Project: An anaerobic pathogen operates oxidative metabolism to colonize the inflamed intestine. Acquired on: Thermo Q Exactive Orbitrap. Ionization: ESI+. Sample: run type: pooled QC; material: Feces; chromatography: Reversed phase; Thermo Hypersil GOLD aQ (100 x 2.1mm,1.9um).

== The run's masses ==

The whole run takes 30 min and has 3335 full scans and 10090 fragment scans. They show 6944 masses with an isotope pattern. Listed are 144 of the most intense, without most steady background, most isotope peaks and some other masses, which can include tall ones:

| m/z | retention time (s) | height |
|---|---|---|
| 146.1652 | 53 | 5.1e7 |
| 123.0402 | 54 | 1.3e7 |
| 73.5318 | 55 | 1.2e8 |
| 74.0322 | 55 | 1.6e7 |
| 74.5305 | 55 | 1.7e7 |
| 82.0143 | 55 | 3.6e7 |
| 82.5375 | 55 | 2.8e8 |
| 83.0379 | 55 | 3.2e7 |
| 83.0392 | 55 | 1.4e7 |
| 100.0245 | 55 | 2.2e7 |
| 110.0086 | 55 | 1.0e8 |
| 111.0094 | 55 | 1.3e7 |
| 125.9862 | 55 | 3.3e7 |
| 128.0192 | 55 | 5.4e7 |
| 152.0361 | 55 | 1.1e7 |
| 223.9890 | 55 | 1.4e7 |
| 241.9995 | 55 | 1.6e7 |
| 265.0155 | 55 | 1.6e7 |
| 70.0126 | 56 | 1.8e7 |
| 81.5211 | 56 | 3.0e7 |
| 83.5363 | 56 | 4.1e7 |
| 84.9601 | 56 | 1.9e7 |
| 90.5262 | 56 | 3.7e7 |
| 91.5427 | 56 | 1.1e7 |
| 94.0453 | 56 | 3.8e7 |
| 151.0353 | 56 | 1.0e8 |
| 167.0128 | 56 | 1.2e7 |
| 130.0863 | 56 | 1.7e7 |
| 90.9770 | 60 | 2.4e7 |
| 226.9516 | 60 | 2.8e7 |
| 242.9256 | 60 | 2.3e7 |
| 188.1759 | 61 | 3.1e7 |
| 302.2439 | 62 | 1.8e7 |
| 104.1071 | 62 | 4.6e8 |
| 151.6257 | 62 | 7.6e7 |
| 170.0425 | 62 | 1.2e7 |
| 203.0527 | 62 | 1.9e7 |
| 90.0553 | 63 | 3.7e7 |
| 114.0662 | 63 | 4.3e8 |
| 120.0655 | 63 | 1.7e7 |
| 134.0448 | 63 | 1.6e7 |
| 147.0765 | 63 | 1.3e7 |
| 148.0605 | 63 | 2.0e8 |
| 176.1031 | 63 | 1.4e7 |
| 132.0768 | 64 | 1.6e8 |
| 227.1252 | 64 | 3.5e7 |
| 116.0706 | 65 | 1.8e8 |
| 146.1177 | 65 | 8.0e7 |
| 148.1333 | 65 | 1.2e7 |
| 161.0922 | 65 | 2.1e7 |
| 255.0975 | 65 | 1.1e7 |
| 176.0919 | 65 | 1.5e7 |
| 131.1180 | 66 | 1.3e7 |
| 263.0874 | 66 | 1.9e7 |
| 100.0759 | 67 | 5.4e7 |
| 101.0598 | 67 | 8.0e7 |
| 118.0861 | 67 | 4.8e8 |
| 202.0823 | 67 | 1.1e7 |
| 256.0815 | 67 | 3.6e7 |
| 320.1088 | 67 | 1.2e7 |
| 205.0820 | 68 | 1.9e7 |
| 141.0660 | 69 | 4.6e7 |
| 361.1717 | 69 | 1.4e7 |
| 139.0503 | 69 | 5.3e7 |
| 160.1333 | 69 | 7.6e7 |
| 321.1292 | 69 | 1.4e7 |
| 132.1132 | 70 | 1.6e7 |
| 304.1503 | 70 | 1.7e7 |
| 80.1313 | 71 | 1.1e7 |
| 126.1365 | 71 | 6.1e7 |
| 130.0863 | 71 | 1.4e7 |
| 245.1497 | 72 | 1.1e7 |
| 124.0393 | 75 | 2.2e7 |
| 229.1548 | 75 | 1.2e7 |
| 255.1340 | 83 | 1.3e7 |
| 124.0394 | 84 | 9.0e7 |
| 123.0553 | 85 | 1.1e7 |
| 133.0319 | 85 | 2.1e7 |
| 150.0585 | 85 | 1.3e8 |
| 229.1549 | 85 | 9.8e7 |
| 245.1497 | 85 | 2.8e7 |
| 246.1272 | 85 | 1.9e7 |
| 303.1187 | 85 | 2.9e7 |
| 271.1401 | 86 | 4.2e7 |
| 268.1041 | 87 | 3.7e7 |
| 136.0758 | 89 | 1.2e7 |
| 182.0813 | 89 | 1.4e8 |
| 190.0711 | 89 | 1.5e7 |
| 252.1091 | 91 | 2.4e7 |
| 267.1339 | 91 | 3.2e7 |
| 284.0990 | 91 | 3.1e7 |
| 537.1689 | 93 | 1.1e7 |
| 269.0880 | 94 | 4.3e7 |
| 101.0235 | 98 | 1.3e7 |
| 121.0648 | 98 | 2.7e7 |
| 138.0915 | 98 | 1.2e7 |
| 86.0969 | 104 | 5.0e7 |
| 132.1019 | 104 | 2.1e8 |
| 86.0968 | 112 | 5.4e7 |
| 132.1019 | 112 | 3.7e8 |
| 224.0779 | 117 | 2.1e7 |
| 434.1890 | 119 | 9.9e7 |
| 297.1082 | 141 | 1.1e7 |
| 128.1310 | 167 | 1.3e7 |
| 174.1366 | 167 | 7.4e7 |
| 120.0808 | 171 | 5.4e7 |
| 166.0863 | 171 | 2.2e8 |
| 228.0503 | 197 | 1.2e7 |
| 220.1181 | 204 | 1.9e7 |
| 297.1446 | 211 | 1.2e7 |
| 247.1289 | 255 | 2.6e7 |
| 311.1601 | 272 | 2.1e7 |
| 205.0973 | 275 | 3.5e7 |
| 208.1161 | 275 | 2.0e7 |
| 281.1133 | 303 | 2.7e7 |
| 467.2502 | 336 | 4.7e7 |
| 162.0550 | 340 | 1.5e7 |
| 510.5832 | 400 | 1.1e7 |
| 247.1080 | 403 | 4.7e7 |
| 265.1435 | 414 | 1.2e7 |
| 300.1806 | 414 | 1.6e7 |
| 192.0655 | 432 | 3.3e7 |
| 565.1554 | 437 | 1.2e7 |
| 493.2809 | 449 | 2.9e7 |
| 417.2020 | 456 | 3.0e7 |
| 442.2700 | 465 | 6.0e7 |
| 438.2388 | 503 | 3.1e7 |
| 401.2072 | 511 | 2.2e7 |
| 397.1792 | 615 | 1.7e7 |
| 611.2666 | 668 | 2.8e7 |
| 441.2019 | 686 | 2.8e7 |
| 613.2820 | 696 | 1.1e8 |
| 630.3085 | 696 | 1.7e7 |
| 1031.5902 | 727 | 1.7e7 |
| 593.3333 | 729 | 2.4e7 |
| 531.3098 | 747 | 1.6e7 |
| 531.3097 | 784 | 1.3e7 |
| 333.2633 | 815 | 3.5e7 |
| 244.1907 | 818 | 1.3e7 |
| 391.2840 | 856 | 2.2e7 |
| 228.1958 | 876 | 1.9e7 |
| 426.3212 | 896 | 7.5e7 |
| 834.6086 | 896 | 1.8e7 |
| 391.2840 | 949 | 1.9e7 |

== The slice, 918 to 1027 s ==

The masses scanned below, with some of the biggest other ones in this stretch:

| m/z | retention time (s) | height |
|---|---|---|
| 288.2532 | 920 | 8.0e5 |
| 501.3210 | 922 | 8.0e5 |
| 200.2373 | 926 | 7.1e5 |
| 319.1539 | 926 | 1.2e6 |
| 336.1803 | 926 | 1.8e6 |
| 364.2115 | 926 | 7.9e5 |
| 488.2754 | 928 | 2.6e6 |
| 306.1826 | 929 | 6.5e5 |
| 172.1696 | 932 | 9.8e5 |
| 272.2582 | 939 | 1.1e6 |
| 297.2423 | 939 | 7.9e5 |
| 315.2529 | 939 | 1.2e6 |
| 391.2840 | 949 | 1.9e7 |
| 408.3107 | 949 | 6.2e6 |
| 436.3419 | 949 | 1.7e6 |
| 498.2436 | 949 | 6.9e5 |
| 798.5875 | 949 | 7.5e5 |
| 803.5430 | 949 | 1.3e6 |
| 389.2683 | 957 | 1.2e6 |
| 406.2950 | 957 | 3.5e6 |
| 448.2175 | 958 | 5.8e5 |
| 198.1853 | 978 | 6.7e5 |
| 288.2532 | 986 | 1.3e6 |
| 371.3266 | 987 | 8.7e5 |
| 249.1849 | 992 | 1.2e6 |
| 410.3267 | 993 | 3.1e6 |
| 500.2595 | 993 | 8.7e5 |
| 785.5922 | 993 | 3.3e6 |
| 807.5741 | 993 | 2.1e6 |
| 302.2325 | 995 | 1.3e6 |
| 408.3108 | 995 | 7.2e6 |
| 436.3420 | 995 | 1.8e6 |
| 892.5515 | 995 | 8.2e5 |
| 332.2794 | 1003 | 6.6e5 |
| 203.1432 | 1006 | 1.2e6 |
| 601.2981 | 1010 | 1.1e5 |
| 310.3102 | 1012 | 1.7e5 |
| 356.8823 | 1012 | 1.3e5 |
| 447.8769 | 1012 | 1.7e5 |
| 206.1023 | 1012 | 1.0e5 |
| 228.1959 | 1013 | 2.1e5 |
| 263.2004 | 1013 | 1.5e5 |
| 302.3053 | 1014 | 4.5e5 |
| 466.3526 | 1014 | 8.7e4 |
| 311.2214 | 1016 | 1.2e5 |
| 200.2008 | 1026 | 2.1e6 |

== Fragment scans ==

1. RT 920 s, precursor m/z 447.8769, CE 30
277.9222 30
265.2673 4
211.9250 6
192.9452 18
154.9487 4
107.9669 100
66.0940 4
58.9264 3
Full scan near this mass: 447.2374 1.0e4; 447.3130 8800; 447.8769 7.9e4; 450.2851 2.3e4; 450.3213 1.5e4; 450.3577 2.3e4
Reads as salt cluster ion (N5O15Na6+).

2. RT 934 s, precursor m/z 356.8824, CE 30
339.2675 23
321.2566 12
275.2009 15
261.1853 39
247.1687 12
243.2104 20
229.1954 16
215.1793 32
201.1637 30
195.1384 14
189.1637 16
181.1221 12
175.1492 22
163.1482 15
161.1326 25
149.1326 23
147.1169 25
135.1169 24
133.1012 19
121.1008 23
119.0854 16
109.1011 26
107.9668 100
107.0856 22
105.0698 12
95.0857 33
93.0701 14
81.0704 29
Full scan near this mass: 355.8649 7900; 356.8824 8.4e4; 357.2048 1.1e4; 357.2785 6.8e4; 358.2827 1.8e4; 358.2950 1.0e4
By mass alone: 149.1326 C11H17+, 147.1169 C11H15+, 135.1169 C10H15+, 133.1012 C10H13+, 121.1008 C9H13+, 119.0854 C9H11+, 109.1011 C8H13+, 107.0856 C8H11+, 105.0698 C8H9+, 95.0857 C7H11+, 93.0701 C7H9+, 81.0704 C6H9+. No formula scored well. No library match.

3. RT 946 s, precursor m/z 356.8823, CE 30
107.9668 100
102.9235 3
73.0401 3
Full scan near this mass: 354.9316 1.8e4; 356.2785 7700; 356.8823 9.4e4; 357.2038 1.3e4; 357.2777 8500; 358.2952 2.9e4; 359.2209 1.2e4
Reads as inorganic or metal-containing ion.

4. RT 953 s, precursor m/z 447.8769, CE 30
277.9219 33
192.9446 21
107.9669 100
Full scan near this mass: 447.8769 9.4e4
Reads as salt cluster ion (N5O15Na6+).

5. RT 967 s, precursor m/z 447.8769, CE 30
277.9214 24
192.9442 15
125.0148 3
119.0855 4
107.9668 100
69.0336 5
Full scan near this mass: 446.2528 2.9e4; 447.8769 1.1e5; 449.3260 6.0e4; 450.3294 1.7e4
Reads as salt cluster ion (N5O15Na6+).

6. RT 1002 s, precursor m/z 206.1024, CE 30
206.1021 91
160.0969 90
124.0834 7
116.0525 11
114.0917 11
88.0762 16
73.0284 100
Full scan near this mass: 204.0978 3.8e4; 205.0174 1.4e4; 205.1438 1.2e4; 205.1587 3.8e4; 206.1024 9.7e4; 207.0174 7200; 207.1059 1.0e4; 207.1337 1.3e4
Ion C8H16NO5+, likely [M+H]+ of C8H15NO5; structure open. Likely class: Carboxylic acids and derivatives.
Peak formulas, by exact mass:
73.0284 C3H5O2+
88.0762 C4H10NO+
114.0917 C6H12NO+ (loss of C2H4O4)
160.0969 C7H14NO3+ (loss of CH2O2)
206.1021 precursor
Ranked candidates for C8H15NO5 [M+H]+:
12% O=COCCN(CCO)CCOC=O (in silico)
88% something else

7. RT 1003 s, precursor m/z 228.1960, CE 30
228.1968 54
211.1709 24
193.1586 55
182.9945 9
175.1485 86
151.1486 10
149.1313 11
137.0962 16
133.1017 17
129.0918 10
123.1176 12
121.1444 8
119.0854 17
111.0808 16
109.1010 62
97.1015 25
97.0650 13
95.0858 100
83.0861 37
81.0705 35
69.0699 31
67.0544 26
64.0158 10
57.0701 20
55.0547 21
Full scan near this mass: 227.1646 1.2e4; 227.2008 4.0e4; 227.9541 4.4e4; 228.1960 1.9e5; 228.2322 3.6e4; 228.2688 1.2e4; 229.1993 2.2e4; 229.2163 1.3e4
Composition C13H26NO2+; not identified further. Likely class: Fatty Acyls.
Peak formulas, by exact mass:
55.0547 C4H7+
57.0701 C4H9+
67.0544 C5H7+
69.0699 C5H9+
81.0705 C6H9+
83.0861 C6H11+
95.0858 C7H11+
97.0650 C6H9O+
97.1015 C7H13+
109.1010 C8H13+
111.0808 C7H11O+
119.0854 C9H11+
123.1176 C9H15+
129.0918 C7H13O2+ (loss of C6H13N)
133.1017 C10H13+
151.1486 C11H19+ (loss of C2H7NO2)
175.1485 C13H19+ (loss of 2 H2O + NH3)
193.1586 C13H21O+ (loss of H2O + NH3)
228.1968 precursor

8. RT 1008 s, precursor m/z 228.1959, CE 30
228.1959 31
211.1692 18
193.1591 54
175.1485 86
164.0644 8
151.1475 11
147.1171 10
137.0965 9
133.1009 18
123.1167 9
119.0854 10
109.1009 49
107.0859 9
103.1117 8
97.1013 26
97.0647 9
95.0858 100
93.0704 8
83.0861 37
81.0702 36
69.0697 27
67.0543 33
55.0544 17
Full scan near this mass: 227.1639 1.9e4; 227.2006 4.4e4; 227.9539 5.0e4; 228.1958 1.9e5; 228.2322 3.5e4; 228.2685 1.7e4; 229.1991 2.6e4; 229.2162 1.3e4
Composition C13H26NO2+; not identified further. Likely class: Fatty Acyls.
Peak formulas, by exact mass:
55.0544 C4H7+
67.0543 C5H7+
69.0697 C5H9+
81.0702 C6H9+
83.0861 C6H11+
93.0704 C7H9+
95.0858 C7H11+
97.0647 C6H9O+
97.1013 C7H13+
103.1117 C6H15O+
107.0859 C8H11+
109.1009 C8H13+
119.0854 C9H11+
123.1167 C9H15+
133.1009 C10H13+
147.1171 C11H15+
151.1475 C11H19+ (loss of C2H7NO2)
175.1485 C13H19+ (loss of 2 H2O + NH3)
193.1591 C13H21O+ (loss of H2O + NH3)
211.1692 C13H23O2+ (loss of NH3)
228.1959 precursor

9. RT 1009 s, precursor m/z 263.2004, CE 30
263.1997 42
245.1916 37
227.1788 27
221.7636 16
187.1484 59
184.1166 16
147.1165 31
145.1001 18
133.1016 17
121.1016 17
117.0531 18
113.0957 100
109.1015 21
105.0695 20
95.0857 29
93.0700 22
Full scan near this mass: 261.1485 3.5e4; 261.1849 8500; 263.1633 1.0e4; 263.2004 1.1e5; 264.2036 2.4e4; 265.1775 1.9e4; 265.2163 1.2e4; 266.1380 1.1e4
Composition C17H27O2+; not identified further.
Peak formulas, by exact mass:
93.0700 C7H9+
95.0857 C7H11+
105.0695 C8H9+
109.1015 C8H13+
113.0957 C7H13O+
121.1016 C9H13+
133.1016 C10H13+
147.1165 C11H15+
187.1484 C14H19+ (loss of C3H8O2)
227.1788 C17H23+ (loss of 2 H2O)
263.1997 precursor

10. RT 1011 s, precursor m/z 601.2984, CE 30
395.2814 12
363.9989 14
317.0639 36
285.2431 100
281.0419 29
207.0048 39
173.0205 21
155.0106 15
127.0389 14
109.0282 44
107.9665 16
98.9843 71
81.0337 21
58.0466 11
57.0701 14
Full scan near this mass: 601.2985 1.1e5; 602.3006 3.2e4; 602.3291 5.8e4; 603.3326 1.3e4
A weak lead: PI 17:0, C26H49O13P, [M+H]+.
Peak formulas, by exact mass:
57.0701 C4H9+
81.0337 C5H5O+
98.9843 H4O4P+
109.0282 C6H5O2+
127.0389 C6H7O3+
155.0106 C3H8O5P+
173.0205 C3H10O6P+
207.0048 C6H8O6P+
281.0419 C9H14O8P+
285.2431 C17H33O3+
317.0639 C9H18O10P+

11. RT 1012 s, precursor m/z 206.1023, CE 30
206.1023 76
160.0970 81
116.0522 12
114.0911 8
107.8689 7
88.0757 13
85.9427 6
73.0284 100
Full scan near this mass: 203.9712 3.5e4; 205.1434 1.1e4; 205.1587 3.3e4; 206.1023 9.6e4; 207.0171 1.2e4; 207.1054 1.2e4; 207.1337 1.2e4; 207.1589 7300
Ion C8H16NO5+, likely [M+H]+ of C8H15NO5; structure open. Likely class: Carboxylic acids and derivatives.
Peak formulas, by exact mass:
73.0284 C3H5O2+
88.0757 C4H10NO+
114.0911 C6H12NO+ (loss of C2H4O4)
160.0970 C7H14NO3+ (loss of CH2O2)
206.1023 precursor
Ranked candidates for C8H15NO5 [M+H]+:
12% O=COCCN(CCO)CCOC=O (in silico)
88% something else

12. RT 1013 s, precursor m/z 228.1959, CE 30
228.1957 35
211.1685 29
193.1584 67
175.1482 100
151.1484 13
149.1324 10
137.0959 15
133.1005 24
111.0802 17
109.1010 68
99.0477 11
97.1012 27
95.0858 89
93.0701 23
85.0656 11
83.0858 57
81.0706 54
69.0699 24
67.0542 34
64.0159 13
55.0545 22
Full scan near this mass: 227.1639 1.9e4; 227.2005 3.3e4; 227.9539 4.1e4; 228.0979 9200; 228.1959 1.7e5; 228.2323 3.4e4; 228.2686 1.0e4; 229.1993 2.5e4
Composition C13H26NO2+; not identified further.
Peak formulas, by exact mass:
55.0545 C4H7+
67.0542 C5H7+
69.0699 C5H9+
81.0706 C6H9+
83.0858 C6H11+
85.0656 C5H9O+
93.0701 C7H9+
95.0858 C7H11+
97.1012 C7H13+
109.1010 C8H13+
111.0802 C7H11O+
133.1005 C10H13+
149.1324 C11H17+
151.1484 C11H19+ (loss of C2H7NO2)
175.1482 C13H19+ (loss of 2 H2O + NH3)
193.1584 C13H21O+ (loss of H2O + NH3)
211.1685 C13H23O2+ (loss of NH3)
228.1957 precursor

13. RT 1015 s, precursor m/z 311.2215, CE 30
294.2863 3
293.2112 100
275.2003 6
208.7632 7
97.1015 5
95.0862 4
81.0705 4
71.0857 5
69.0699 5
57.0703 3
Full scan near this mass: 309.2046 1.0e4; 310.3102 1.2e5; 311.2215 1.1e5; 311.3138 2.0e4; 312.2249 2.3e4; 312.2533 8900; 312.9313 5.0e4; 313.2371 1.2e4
Composition C18H31O4+; not identified further.
Peak formulas, by exact mass:
69.0699 C5H9+
71.0857 C5H11+
97.1015 C7H13+
275.2003 C18H27O2+ (loss of 2 H2O)
293.2112 C18H29O3+ (loss of H2O)

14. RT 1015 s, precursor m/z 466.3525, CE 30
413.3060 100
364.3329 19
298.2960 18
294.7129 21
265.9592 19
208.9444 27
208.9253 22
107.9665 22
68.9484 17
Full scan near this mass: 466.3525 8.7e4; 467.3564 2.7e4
Ion formula probably C27H48NO5+.

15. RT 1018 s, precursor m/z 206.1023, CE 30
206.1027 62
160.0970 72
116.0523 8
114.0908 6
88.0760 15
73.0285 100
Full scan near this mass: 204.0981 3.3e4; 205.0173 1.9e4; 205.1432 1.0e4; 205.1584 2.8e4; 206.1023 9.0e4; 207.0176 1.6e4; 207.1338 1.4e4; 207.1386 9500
Ion C8H16NO5+, likely [M+H]+ of C8H15NO5; structure open. Likely class: Carboxylic acids and derivatives.
Peak formulas, by exact mass:
73.0285 C3H5O2+
88.0760 C4H10NO+
114.0908 C6H12NO+ (loss of C2H4O4)
160.0970 C7H14NO3+ (loss of CH2O2)
206.1027 precursor
Ranked candidates for C8H15NO5 [M+H]+:
12% O=COCCN(CCO)CCOC=O (in silico)
88% something else

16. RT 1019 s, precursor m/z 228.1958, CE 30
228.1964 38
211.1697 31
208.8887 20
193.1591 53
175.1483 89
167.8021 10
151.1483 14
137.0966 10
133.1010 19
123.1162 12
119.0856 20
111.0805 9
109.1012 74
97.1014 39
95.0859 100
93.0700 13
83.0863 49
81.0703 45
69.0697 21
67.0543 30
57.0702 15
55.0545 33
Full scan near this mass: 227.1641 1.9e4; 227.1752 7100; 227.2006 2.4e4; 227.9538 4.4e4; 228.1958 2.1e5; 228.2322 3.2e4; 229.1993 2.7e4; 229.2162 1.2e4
Composition C13H26NO2+; not identified further. Likely class: Fatty Acyls.
Peak formulas, by exact mass:
55.0545 C4H7+
57.0702 C4H9+
67.0543 C5H7+
69.0697 C5H9+
81.0703 C6H9+
83.0863 C6H11+
93.0700 C7H9+
95.0859 C7H11+
97.1014 C7H13+
109.1012 C8H13+
111.0805 C7H11O+
119.0856 C9H11+
123.1162 C9H15+
133.1010 C10H13+
151.1483 C11H19+ (loss of C2H7NO2)
175.1483 C13H19+ (loss of 2 H2O + NH3)
193.1591 C13H21O+ (loss of H2O + NH3)
211.1697 C13H23O2+ (loss of NH3)
228.1964 precursor

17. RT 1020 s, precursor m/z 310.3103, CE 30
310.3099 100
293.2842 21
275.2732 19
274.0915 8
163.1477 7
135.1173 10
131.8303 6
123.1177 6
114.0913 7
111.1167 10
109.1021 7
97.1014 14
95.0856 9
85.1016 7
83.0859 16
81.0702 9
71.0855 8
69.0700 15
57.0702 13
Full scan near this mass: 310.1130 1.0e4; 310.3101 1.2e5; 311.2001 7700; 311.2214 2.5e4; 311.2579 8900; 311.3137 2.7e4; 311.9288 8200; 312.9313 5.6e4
Composition C20H40NO+; not identified further.
Peak formulas, by exact mass:
57.0702 C4H9+
69.0700 C5H9+
71.0855 C5H11+
81.0702 C6H9+
83.0859 C6H11+
85.1016 C6H13+
95.0856 C7H11+
97.1014 C7H13+
109.1021 C8H13+
111.1167 C8H15+
114.0913 C6H12NO+
123.1177 C9H15+
135.1173 C10H15+
163.1477 C12H19+
275.2732 C20H35+ (loss of H2O + NH3)
293.2842 C20H37O+ (loss of NH3)
310.3099 precursor

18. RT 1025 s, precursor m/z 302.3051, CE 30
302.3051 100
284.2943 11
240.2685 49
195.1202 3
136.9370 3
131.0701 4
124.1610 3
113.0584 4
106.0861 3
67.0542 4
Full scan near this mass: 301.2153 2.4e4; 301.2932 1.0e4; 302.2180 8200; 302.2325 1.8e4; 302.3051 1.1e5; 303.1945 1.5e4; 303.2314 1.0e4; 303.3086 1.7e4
Composition C18H40NO2+; not identified further.
Peak formulas, by exact mass:
67.0542 C5H7+
106.0861 C4H12NO2+
240.2685 C16H34N+ (loss of C2H6O2)
284.2943 C18H38NO+ (loss of H2O)
302.3051 precursor

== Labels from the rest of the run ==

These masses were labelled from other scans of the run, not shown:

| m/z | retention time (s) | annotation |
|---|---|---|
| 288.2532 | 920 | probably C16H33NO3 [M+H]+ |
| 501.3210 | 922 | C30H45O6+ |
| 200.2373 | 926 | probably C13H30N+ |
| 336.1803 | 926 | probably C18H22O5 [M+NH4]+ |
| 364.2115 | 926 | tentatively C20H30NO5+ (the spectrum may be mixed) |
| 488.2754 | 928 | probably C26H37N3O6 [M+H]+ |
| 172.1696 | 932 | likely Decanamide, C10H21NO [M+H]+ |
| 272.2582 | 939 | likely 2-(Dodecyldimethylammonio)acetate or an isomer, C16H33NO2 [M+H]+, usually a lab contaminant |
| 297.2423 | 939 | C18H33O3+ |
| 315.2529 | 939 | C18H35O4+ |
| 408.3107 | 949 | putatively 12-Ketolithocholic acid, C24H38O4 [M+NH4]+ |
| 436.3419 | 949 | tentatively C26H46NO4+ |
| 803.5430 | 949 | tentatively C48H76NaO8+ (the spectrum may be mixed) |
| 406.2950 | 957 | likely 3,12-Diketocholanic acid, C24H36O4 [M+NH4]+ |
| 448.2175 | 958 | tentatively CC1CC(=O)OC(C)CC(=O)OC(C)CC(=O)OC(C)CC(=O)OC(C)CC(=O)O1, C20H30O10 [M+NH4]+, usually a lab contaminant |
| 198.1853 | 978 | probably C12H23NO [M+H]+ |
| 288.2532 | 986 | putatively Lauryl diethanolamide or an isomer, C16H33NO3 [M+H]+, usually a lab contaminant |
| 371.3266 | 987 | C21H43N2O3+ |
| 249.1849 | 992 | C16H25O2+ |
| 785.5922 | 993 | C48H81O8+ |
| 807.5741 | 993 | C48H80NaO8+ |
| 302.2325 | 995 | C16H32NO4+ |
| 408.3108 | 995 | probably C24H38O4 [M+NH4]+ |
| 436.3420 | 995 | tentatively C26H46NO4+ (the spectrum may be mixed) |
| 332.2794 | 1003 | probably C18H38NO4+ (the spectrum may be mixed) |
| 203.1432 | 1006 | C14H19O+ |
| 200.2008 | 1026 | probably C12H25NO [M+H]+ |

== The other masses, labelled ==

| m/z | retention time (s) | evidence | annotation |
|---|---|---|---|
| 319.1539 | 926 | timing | probably [M+H]+ of the molecule that gives 336.1803 (C18H22O5) |
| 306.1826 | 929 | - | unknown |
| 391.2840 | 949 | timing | probably [M+H]+ of the molecule that gives 408.3107 (putatively 12-Ketolithocholic acid) |
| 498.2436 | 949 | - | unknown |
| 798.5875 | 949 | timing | probably [2M+NH4]+ of the molecule that gives 408.3107 (putatively 12-Ketolithocholic acid) |
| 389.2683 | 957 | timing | probably [M+H]+ of the molecule that gives 406.2950 (likely 3,12-Diketocholanic acid) |
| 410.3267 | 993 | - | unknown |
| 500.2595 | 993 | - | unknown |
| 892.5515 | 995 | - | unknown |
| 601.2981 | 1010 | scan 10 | tentatively PI 17:0, C26H49O13P [M+H]+ |
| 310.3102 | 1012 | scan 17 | C20H40NO+ |
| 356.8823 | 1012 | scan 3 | probably an inorganic or metal-containing ion |
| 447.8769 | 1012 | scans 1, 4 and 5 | probably a salt cluster ion |
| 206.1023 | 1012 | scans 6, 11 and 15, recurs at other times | probably C8H15NO5 [M+H]+ (perhaps background, or a peak's tail) |
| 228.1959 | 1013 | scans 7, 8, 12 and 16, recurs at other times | C13H26NO2+ (perhaps background, or a peak's tail) |
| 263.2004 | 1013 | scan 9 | C17H27O2+ |
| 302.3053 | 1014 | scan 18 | C18H40NO2+ |
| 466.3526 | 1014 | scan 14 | tentatively C27H48NO5+ |
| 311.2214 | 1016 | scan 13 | C18H31O4+ |

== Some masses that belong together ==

- At 926 s, 2 masses probably come from one molecule, C18H22O5: 336.1803 [M+NH4]+ and 319.1539 [M+H]+.
- At 949 s, 3 masses probably come from one molecule, putatively 12-Ketolithocholic acid (C24H38O4): 408.3107 [M+NH4]+, 391.2840 [M+H]+ and 798.5875 [2M+NH4]+.
- At 957 s, 2 masses probably come from one molecule, likely 3,12-Diketocholanic acid (C24H36O4): 406.2950 [M+NH4]+ and 389.2683 [M+H]+.